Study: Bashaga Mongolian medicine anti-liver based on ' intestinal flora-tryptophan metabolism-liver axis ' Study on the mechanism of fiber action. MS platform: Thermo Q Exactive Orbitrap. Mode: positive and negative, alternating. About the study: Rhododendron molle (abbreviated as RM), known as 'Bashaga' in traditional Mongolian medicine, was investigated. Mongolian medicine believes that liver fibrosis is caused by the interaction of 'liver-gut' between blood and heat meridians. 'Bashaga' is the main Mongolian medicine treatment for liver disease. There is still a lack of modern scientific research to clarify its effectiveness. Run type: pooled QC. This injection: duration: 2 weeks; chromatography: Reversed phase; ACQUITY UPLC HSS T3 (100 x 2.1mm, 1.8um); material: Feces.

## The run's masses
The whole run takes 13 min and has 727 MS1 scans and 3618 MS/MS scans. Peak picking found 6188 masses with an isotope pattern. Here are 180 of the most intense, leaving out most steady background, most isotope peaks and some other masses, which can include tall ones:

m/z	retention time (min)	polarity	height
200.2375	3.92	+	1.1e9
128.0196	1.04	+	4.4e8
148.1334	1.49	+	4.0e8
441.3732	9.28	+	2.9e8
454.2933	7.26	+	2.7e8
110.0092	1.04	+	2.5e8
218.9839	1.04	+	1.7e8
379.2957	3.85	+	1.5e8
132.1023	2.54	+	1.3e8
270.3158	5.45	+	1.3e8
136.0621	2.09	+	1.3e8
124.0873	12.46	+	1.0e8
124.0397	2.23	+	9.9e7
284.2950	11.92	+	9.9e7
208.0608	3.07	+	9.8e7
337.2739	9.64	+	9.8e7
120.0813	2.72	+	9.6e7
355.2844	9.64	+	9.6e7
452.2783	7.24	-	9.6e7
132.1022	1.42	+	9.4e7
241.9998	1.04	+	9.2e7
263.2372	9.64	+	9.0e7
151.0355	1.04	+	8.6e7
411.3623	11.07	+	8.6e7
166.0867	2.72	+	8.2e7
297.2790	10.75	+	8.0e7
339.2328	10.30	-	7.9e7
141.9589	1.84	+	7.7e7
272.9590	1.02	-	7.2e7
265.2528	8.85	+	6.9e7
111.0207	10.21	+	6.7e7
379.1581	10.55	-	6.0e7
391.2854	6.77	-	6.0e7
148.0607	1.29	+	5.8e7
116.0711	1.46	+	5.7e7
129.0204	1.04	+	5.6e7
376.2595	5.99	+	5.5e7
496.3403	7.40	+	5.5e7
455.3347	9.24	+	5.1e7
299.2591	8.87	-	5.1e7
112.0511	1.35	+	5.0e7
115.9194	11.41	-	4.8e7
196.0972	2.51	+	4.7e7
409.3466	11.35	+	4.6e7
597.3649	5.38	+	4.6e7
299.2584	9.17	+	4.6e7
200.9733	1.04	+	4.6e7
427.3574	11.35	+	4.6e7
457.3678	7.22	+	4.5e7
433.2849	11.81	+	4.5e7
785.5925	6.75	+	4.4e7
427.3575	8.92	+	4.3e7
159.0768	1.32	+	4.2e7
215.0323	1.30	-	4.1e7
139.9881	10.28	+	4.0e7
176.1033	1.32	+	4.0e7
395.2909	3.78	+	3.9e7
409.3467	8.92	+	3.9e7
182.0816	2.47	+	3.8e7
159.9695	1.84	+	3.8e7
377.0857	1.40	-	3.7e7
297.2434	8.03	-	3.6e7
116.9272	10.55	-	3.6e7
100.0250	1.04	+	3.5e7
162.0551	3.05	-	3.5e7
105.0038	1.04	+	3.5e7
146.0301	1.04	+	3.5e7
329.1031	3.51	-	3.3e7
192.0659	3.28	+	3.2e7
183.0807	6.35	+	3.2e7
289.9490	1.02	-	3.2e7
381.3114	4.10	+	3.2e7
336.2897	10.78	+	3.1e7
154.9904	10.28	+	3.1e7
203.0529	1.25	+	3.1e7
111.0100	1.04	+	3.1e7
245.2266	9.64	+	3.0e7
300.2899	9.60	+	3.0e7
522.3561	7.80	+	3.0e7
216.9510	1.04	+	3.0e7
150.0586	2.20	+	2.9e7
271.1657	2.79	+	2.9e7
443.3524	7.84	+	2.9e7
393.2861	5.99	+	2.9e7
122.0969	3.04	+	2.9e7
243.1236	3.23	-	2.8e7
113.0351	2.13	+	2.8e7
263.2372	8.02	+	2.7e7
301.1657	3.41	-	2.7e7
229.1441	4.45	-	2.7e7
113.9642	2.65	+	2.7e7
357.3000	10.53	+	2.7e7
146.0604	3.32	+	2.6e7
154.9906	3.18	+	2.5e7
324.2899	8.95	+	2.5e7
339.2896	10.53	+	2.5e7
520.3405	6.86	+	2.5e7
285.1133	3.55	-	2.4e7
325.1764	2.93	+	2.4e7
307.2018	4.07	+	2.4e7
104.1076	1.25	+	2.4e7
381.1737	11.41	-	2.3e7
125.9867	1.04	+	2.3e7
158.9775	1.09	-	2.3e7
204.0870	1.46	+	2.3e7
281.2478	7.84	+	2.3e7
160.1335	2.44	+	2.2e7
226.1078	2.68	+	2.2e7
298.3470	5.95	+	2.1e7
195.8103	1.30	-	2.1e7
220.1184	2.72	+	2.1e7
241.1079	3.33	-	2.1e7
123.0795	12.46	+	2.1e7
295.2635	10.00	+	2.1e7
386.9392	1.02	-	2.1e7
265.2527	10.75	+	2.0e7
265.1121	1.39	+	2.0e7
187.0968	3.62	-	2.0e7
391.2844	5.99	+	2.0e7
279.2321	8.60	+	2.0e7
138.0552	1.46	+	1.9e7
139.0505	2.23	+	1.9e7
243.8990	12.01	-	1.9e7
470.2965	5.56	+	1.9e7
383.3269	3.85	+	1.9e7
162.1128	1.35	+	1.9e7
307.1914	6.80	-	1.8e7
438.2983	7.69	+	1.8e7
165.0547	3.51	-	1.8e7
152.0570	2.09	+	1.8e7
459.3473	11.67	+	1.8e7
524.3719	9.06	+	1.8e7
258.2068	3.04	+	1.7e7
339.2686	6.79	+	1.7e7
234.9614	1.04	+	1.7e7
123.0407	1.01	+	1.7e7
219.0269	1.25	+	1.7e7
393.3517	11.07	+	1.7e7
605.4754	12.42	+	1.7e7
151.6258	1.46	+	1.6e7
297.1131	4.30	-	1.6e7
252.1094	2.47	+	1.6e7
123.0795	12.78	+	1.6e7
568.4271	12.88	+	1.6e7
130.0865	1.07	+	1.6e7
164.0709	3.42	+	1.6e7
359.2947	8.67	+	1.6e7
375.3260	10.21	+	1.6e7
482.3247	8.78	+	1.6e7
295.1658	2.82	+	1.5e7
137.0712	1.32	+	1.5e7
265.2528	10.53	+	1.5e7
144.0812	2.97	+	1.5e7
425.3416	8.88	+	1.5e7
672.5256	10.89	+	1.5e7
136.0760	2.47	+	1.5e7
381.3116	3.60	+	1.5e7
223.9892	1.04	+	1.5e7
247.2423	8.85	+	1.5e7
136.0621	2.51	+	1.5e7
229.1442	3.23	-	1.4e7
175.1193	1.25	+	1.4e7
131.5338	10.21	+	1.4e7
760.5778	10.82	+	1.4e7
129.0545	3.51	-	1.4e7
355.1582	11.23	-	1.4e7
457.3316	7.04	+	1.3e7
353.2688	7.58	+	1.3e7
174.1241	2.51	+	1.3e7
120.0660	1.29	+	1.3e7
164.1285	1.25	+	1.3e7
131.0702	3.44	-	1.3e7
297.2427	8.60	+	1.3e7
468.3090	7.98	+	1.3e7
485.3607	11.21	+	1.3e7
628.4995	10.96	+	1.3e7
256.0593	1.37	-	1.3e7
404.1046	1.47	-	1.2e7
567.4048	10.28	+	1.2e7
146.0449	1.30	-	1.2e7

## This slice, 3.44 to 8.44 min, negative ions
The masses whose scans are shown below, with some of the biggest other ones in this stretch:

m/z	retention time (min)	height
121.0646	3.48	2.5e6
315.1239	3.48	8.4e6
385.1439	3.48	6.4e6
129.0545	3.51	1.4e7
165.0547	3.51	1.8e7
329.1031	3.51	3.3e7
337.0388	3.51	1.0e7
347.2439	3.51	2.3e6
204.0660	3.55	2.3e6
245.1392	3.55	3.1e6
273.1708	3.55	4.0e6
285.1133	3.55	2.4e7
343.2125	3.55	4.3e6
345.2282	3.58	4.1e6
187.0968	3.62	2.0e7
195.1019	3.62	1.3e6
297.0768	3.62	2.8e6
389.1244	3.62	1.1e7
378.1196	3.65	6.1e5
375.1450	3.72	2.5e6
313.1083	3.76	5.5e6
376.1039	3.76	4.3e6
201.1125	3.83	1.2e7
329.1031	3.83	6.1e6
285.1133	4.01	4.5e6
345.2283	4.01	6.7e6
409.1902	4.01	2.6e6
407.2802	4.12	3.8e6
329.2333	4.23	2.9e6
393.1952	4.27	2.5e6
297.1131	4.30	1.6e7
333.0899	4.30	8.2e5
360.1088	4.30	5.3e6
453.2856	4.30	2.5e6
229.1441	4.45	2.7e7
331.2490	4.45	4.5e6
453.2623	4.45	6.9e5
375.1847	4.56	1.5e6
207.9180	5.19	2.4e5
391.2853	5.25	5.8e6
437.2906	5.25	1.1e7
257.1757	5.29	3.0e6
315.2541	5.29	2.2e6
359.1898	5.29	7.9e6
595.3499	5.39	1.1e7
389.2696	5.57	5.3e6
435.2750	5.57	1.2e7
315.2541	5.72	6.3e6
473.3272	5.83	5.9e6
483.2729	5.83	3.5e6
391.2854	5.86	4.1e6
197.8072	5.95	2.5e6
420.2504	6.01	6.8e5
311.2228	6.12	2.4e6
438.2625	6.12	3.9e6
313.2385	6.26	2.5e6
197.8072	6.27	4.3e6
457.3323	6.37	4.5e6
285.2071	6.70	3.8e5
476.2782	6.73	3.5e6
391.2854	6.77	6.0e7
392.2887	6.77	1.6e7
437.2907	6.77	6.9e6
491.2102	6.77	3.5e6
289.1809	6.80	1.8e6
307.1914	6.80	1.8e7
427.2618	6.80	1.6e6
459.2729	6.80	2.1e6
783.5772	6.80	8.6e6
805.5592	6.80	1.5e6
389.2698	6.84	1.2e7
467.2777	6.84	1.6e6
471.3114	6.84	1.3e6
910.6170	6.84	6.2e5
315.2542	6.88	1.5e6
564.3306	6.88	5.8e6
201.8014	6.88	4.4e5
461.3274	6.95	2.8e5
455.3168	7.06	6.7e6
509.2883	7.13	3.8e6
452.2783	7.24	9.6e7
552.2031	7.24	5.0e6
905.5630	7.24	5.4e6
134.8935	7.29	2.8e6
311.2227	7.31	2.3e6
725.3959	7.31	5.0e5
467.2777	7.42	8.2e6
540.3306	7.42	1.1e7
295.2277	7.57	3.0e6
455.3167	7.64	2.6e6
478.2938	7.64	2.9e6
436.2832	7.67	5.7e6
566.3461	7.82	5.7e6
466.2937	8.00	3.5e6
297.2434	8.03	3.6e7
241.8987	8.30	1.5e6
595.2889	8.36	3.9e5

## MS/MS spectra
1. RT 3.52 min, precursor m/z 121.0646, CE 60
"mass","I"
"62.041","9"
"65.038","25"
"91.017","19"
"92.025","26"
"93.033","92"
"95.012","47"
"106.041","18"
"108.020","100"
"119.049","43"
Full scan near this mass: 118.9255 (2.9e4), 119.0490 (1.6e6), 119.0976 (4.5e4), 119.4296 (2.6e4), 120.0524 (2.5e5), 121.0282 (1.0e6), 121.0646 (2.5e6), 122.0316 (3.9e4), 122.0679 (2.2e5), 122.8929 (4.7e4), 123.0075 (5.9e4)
Mass differences fit C2H4 to 93.033. Small ions: 106.041 C5H4N3-. No confident formula. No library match.

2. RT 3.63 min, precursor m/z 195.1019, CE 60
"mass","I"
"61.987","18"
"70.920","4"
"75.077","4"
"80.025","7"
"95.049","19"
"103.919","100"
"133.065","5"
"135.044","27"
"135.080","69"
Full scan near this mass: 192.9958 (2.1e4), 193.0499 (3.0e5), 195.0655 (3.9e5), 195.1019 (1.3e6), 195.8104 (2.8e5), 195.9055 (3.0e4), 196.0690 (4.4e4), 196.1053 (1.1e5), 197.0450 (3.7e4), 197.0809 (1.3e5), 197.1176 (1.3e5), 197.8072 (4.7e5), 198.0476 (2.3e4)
Mass differences fit C2H4O2 to 135.080. No confident formula. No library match.

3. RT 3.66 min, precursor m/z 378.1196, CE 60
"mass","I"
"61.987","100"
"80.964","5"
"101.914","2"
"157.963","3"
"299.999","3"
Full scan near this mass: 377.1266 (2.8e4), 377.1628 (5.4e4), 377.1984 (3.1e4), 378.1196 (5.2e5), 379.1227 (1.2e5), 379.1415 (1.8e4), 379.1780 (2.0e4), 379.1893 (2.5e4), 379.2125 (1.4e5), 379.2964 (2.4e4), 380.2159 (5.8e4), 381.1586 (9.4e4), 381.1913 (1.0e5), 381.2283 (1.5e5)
Ion formula probably C18H20NO8-.

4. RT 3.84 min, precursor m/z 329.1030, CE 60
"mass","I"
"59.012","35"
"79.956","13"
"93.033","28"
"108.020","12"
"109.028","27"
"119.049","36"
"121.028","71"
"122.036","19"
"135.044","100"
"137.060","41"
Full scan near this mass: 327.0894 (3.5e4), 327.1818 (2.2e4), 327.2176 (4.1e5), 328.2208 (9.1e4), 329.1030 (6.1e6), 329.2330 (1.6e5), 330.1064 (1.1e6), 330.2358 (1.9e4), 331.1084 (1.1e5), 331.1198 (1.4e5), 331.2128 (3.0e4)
Ion formula probably C18H17O6-.

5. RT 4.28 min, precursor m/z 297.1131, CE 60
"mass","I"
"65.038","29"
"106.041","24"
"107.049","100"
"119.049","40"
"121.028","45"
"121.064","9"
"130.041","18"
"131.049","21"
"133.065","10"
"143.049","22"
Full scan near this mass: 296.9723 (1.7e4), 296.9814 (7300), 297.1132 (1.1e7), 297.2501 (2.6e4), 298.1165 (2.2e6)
Tentatively Enterolactone, O=C1OCC(Cc2cccc(O)c2)C1Cc1cccc(O)c1 (C18H18O4, [M-H]-).

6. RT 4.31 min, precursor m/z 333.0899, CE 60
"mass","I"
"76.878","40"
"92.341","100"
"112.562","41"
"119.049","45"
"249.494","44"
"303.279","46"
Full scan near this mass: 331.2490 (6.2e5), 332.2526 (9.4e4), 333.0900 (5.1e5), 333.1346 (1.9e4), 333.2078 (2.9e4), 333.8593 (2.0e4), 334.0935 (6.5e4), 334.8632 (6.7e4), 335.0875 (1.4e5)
Appears at about the same time as scan 5, and together they fit one molecule, C18H18O4, as [M-H]- there and [M+Cl]- here. The ion is then C18H18ClO4-.

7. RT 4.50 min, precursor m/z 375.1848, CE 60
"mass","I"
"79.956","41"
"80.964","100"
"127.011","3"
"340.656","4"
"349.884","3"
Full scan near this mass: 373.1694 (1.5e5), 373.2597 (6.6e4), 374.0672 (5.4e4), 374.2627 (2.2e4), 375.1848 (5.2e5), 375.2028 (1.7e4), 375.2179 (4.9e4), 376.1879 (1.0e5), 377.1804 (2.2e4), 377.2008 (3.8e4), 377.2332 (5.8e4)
Ion formula probably C18H31O6S-.

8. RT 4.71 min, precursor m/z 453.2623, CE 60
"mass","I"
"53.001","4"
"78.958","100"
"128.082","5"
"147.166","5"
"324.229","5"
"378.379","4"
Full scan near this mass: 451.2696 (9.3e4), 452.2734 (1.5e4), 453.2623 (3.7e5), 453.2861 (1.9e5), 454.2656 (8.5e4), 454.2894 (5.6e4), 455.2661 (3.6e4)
Ion formula probably C21H42O8P-. A better scan would help confirm this.

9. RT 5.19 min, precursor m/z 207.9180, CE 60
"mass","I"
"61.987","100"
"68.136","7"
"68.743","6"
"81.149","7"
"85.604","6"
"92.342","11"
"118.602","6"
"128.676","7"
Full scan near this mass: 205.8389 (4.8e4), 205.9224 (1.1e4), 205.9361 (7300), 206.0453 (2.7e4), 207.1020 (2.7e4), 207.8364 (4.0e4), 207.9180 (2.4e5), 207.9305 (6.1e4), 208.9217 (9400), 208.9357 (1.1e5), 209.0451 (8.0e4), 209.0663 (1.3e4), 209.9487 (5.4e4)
Likely inorganic or metal-containing ion. A better scan would help confirm this. Confidence 0.78.

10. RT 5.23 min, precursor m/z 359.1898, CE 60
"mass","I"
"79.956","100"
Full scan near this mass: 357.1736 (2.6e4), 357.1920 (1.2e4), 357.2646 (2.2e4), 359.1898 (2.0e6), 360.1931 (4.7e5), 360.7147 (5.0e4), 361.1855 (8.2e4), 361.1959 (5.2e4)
Ion formula probably C18H31O5S-. This ion alone may not settle the call.

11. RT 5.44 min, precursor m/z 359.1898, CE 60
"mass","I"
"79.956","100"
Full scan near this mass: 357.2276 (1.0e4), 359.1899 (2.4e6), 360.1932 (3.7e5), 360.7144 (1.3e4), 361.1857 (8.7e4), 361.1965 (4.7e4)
Ion formula probably C18H31O5S-. This ion alone may not settle the call.

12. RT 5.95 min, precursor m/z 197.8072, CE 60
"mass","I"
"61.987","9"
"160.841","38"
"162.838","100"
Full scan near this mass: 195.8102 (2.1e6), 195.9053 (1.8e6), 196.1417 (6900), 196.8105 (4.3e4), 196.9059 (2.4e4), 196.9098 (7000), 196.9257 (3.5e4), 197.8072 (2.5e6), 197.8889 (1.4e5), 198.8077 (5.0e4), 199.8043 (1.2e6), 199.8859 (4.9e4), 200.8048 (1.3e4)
Likely inorganic or metal-containing ion. A better scan would help confirm this. Confidence 0.78.

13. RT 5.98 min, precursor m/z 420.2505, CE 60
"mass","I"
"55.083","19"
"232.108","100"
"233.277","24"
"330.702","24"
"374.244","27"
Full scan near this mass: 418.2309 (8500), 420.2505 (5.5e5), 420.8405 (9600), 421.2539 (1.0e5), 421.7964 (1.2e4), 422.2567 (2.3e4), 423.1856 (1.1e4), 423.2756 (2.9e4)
Ion formula probably C22H34N3O5-. A better scan would help confirm this. Confidence 0.82.

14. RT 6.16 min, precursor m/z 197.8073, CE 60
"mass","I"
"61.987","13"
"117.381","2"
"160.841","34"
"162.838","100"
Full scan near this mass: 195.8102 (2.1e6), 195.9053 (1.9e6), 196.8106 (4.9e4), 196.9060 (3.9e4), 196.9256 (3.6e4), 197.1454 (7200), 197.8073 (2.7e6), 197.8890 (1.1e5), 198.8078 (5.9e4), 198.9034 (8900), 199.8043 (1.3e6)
Likely inorganic or metal-containing ion. A better scan would help confirm this. Confidence 0.78.

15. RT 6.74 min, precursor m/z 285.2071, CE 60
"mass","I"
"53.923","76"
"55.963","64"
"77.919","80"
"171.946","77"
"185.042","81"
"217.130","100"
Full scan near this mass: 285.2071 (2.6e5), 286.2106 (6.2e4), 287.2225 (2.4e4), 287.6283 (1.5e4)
Ion formula probably C16H29O4-. Some main peaks are unassigned, so the spectrum may be mixed.

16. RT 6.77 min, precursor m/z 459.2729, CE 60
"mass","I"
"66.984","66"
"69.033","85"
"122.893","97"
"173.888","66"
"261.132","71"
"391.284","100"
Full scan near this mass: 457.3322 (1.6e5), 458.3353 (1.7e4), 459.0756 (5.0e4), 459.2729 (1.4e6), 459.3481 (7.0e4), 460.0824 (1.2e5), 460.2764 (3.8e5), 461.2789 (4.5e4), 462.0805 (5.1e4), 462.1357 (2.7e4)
Ion formula probably C25H40NaO6-. This ion alone may not settle the call.

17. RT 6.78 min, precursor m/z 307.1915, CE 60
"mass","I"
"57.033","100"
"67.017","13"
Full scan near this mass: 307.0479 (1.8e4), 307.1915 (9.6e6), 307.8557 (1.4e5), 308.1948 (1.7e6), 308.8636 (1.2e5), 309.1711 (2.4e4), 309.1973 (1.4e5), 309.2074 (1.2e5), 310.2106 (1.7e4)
Ion formula probably C18H27O4-. This ion alone may not settle the call.

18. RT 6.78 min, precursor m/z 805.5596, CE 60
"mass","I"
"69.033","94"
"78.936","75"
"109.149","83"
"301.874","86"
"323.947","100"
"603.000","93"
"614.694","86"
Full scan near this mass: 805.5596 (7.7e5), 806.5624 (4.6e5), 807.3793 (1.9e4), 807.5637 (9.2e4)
The ion is C48H78NaO8-. This ion alone may not settle the call. Some main peaks are unassigned, so the spectrum may be mixed.

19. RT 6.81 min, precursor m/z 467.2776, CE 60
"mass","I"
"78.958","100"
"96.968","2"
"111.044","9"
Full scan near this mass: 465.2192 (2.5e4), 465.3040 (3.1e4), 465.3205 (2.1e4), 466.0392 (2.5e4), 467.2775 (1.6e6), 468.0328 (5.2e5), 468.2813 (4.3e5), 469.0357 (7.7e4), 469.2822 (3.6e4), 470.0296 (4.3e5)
Ion formula probably C22H44O8P-. A better scan would help confirm this.

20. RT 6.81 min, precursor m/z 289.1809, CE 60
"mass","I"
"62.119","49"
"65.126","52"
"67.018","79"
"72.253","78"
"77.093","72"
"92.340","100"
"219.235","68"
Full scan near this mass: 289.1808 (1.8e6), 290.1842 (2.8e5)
Ion formula probably C18H25O3-. A better scan would help confirm this. Some main peaks are unassigned, so the spectrum may be mixed.

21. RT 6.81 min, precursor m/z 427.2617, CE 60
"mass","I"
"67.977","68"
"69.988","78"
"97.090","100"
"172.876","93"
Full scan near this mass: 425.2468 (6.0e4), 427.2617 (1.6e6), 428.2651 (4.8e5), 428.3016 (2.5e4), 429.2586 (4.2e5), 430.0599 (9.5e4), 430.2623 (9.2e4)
Ion formula probably C24H40ClO4-. This ion alone may not settle the call. Some main peaks are unassigned, so the spectrum may be mixed.

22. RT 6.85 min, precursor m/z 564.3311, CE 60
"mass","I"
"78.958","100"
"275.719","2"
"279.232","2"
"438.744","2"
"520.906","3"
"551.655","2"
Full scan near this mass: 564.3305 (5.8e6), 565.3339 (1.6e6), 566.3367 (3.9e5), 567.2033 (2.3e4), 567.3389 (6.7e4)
Ion formula probably C27H51NO9P-.

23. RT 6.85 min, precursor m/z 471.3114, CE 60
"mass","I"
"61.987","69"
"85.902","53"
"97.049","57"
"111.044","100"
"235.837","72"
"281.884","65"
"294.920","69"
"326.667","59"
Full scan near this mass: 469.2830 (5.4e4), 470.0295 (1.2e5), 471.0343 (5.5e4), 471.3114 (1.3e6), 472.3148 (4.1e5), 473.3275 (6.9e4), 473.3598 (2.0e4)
Ion formula probably C29H43O5-. A better scan would help confirm this. Some main peaks are unassigned, so the spectrum may be mixed.

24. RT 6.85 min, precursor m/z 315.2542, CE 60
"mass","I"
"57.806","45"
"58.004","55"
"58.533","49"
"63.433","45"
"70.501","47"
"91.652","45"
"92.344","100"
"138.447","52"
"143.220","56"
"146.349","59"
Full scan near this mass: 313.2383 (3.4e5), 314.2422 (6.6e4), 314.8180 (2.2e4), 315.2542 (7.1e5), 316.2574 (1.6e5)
The ion is C18H35O4-. A better scan would help confirm this. Some main peaks are unassigned, so the spectrum may be mixed.

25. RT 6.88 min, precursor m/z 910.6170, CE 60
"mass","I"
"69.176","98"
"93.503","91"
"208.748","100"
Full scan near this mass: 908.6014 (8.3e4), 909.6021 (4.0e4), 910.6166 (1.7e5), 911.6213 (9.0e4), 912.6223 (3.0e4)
Ion formula probably C50H89NO11P-. A better scan would help confirm this. Some main peaks are unassigned, so the spectrum may be mixed.

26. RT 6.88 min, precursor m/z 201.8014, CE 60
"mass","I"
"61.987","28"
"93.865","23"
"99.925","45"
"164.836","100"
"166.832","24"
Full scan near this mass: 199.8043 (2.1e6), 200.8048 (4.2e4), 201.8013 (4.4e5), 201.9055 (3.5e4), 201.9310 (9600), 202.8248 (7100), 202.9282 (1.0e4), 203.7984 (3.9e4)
Likely inorganic or metal-containing ion. Confidence 0.65.

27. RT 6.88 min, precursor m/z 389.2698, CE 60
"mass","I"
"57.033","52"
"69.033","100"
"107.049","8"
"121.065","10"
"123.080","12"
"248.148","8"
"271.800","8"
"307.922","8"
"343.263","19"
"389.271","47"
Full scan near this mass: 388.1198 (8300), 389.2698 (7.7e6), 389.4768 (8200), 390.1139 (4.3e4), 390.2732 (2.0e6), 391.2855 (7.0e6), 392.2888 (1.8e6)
The ion is C24H37O4-.

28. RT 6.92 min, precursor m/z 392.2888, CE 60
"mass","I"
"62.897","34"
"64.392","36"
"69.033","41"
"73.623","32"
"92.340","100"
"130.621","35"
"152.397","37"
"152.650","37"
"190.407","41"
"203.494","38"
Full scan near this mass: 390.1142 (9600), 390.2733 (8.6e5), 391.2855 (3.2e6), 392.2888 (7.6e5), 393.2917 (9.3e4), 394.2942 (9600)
Ion formula probably C24H39O4-. What was isolated is the M+1 isotope of that ion.

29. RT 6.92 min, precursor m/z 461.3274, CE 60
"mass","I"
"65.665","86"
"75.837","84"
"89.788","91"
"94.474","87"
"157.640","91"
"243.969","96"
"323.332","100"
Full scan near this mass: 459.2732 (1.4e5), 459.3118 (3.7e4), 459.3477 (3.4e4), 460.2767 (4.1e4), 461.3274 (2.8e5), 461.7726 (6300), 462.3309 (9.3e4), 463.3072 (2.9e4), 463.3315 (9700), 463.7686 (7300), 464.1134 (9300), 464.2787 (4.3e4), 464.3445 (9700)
Ion formula probably C28H45O5-. A better scan would help confirm this. Some main peaks are unassigned, so the spectrum may be mixed.

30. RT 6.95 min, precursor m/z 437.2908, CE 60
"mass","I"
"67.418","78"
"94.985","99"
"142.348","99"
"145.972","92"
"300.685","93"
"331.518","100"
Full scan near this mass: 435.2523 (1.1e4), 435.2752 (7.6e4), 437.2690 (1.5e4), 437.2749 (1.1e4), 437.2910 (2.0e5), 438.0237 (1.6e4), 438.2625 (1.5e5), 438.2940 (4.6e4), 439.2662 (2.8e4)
Appears at about the same time as scan 21, and together they fit one molecule, C24H40O4, as [M+Cl]- there and [M+HCOO]- here. The ion is then C25H41O6-.

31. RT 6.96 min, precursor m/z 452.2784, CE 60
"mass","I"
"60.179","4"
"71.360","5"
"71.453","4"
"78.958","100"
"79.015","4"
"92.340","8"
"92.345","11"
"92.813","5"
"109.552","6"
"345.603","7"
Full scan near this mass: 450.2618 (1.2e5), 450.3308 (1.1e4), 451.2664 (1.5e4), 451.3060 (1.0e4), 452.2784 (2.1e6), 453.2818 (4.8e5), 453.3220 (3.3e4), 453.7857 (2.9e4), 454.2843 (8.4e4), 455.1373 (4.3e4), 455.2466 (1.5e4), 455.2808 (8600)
The ion is C21H43NO7P-. A better scan would help confirm this.

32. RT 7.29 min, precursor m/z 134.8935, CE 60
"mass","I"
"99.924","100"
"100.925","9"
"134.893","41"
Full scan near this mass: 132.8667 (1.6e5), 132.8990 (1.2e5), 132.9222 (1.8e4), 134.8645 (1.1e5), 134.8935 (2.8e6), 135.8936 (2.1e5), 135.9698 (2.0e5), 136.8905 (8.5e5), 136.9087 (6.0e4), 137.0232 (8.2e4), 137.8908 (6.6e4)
Likely inorganic or metal-containing ion. Confidence 0.65.

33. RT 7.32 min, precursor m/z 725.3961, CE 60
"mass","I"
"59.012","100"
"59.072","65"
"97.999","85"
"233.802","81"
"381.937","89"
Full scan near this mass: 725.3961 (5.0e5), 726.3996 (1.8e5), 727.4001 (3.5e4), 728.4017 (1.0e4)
Ion formula probably C39H57N4O7S-. Some main peaks are unassigned, so the spectrum may be mixed.

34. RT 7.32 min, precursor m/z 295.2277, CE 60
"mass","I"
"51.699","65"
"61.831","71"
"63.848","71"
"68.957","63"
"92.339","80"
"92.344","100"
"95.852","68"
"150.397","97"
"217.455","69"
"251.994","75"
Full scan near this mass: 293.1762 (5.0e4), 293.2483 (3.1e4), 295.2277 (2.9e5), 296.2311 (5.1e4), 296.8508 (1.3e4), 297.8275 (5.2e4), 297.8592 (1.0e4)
Ion formula probably C18H31O3-. Some main peaks are unassigned, so the spectrum may be mixed.

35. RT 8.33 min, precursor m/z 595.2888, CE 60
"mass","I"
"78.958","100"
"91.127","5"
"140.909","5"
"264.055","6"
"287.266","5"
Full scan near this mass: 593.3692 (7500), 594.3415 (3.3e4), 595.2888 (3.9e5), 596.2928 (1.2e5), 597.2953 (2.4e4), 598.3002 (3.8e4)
Ion formula probably C27H48O12P-.

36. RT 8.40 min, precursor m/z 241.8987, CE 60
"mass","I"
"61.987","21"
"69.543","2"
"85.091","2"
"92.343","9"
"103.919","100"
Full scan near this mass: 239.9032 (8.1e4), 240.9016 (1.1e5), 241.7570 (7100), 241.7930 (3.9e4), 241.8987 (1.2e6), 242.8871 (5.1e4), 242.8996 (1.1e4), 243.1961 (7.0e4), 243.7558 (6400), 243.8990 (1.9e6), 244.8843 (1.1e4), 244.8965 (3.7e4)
Likely inorganic or metal-containing ion. A better scan would help confirm this. Confidence 0.77.

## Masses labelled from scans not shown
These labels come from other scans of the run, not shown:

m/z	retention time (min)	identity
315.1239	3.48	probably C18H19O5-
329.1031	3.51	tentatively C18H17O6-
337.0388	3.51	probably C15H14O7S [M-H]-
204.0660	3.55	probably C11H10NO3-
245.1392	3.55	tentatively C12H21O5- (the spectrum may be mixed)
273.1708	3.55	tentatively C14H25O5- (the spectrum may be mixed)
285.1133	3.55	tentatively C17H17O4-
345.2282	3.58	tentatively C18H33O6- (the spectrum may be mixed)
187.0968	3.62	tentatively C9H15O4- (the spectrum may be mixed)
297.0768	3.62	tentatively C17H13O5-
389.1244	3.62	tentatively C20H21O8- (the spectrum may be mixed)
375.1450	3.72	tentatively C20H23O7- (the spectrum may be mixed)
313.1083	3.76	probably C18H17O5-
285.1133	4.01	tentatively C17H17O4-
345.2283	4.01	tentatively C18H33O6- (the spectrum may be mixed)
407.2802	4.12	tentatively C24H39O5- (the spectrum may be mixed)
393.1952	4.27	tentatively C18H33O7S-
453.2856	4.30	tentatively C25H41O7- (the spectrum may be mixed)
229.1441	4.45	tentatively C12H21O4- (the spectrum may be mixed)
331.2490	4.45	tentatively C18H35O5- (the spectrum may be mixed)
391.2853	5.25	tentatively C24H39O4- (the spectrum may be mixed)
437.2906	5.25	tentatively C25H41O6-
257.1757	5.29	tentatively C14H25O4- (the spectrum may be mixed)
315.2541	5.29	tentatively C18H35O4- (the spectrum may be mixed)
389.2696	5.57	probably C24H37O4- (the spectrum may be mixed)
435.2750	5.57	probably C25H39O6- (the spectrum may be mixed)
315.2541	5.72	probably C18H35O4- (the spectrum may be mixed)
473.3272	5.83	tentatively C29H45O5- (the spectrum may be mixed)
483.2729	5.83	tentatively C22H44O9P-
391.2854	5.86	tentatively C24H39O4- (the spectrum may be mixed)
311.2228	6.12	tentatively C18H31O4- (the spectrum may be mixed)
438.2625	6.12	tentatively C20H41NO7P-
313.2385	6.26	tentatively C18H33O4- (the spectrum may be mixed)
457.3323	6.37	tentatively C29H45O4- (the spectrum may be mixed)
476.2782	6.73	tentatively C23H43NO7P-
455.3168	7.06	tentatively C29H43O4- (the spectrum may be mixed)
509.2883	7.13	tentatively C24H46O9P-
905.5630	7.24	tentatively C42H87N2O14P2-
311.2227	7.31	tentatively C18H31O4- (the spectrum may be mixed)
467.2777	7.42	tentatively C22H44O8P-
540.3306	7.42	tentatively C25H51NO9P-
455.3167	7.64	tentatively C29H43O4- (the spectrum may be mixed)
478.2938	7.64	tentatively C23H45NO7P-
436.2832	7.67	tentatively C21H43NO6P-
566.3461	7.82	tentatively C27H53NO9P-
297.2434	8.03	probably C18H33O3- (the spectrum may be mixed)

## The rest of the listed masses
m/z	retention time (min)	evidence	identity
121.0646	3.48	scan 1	unlabelled
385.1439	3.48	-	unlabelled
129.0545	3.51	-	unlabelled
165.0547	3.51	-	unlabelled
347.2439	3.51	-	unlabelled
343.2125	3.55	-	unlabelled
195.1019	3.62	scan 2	unlabelled
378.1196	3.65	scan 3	tentatively C18H20NO8-
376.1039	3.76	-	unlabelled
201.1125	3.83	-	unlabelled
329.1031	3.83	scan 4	tentatively C18H17O6-
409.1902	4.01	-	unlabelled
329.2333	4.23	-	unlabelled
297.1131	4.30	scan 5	tentatively Enterolactone, C18H18O4 [M-H]-
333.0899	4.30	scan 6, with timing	probably [M+Cl]- of the molecule that gives 297.1131 (tentatively Enterolactone)
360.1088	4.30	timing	probably [M+NO3]- of the molecule that gives 297.1131 (tentatively Enterolactone)
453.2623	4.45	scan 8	tentatively C21H42O8P-
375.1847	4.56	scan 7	tentatively C18H31O6S-
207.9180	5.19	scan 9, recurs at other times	probably an inorganic or metal-containing ion (perhaps background, or a peak's tail)
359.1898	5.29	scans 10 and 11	tentatively C18H31O5S-
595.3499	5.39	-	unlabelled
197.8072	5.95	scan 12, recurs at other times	probably an inorganic or metal-containing ion (perhaps background, or a peak's tail)
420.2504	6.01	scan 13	tentatively C22H34N3O5-
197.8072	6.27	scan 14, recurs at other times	probably an inorganic or metal-containing ion (perhaps background, or a peak's tail)
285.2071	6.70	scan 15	tentatively C16H29O4- (the spectrum may be mixed)
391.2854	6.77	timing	probably [M-H]- of the molecule that gives 437.2907 (tentatively C24H40O4)
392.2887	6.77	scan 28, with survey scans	probably an isotope peak of 391.2854
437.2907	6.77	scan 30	tentatively C25H41O6- (the spectrum may be mixed), which with 391.2854, 427.2618, 459.2729 and 783.5772 fits [M+HCOO]- of C24H40O4
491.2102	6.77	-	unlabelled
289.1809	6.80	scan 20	tentatively C18H25O3- (the spectrum may be mixed)
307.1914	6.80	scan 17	tentatively C18H27O4-
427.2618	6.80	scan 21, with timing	probably [M+Cl]- of the molecule that gives 437.2907 (tentatively C24H40O4)
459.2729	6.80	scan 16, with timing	probably [M-H+HCOONa]- of the molecule that gives 437.2907 (tentatively C24H40O4)
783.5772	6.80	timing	probably [2M-H]- of the molecule that gives 437.2907 (tentatively C24H40O4)
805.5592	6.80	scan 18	probably C48H78NaO8- (the spectrum may be mixed)
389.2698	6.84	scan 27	probably C24H37O4-
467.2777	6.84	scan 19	tentatively C22H44O8P-
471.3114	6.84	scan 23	tentatively C29H43O5- (the spectrum may be mixed)
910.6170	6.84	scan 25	tentatively C50H89NO11P- (the spectrum may be mixed)
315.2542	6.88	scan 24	probably C18H35O4- (the spectrum may be mixed)
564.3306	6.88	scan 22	tentatively C27H51NO9P-
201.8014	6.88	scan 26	probably an inorganic or metal-containing ion
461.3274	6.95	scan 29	tentatively C28H45O5- (the spectrum may be mixed)
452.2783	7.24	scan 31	probably C21H43NO7P-
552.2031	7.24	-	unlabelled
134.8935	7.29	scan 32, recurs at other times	probably an inorganic or metal-containing ion (perhaps background, or a peak's tail)
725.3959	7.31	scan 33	tentatively C39H57N4O7S- (the spectrum may be mixed)
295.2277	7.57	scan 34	tentatively C18H31O3- (the spectrum may be mixed)
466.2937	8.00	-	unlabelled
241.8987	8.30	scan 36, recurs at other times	probably an inorganic or metal-containing ion (perhaps background, or a peak's tail)
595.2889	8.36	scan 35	tentatively C27H48O12P-

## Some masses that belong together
- At 4.30 min, 3 masses probably come from one molecule, tentatively Enterolactone (C18H18O4): 297.1131 [M-H]-, 333.0899 [M+Cl]- and 360.1088 [M+NO3]-.
- At 6.77 min, 5 masses probably come from one molecule, C24H40O4: 437.2907 [M+HCOO]-, 391.2854 [M-H]-, 427.2618 [M+Cl]-, 459.2729 [M-H+HCOONa]- and 783.5772 [2M-H]-.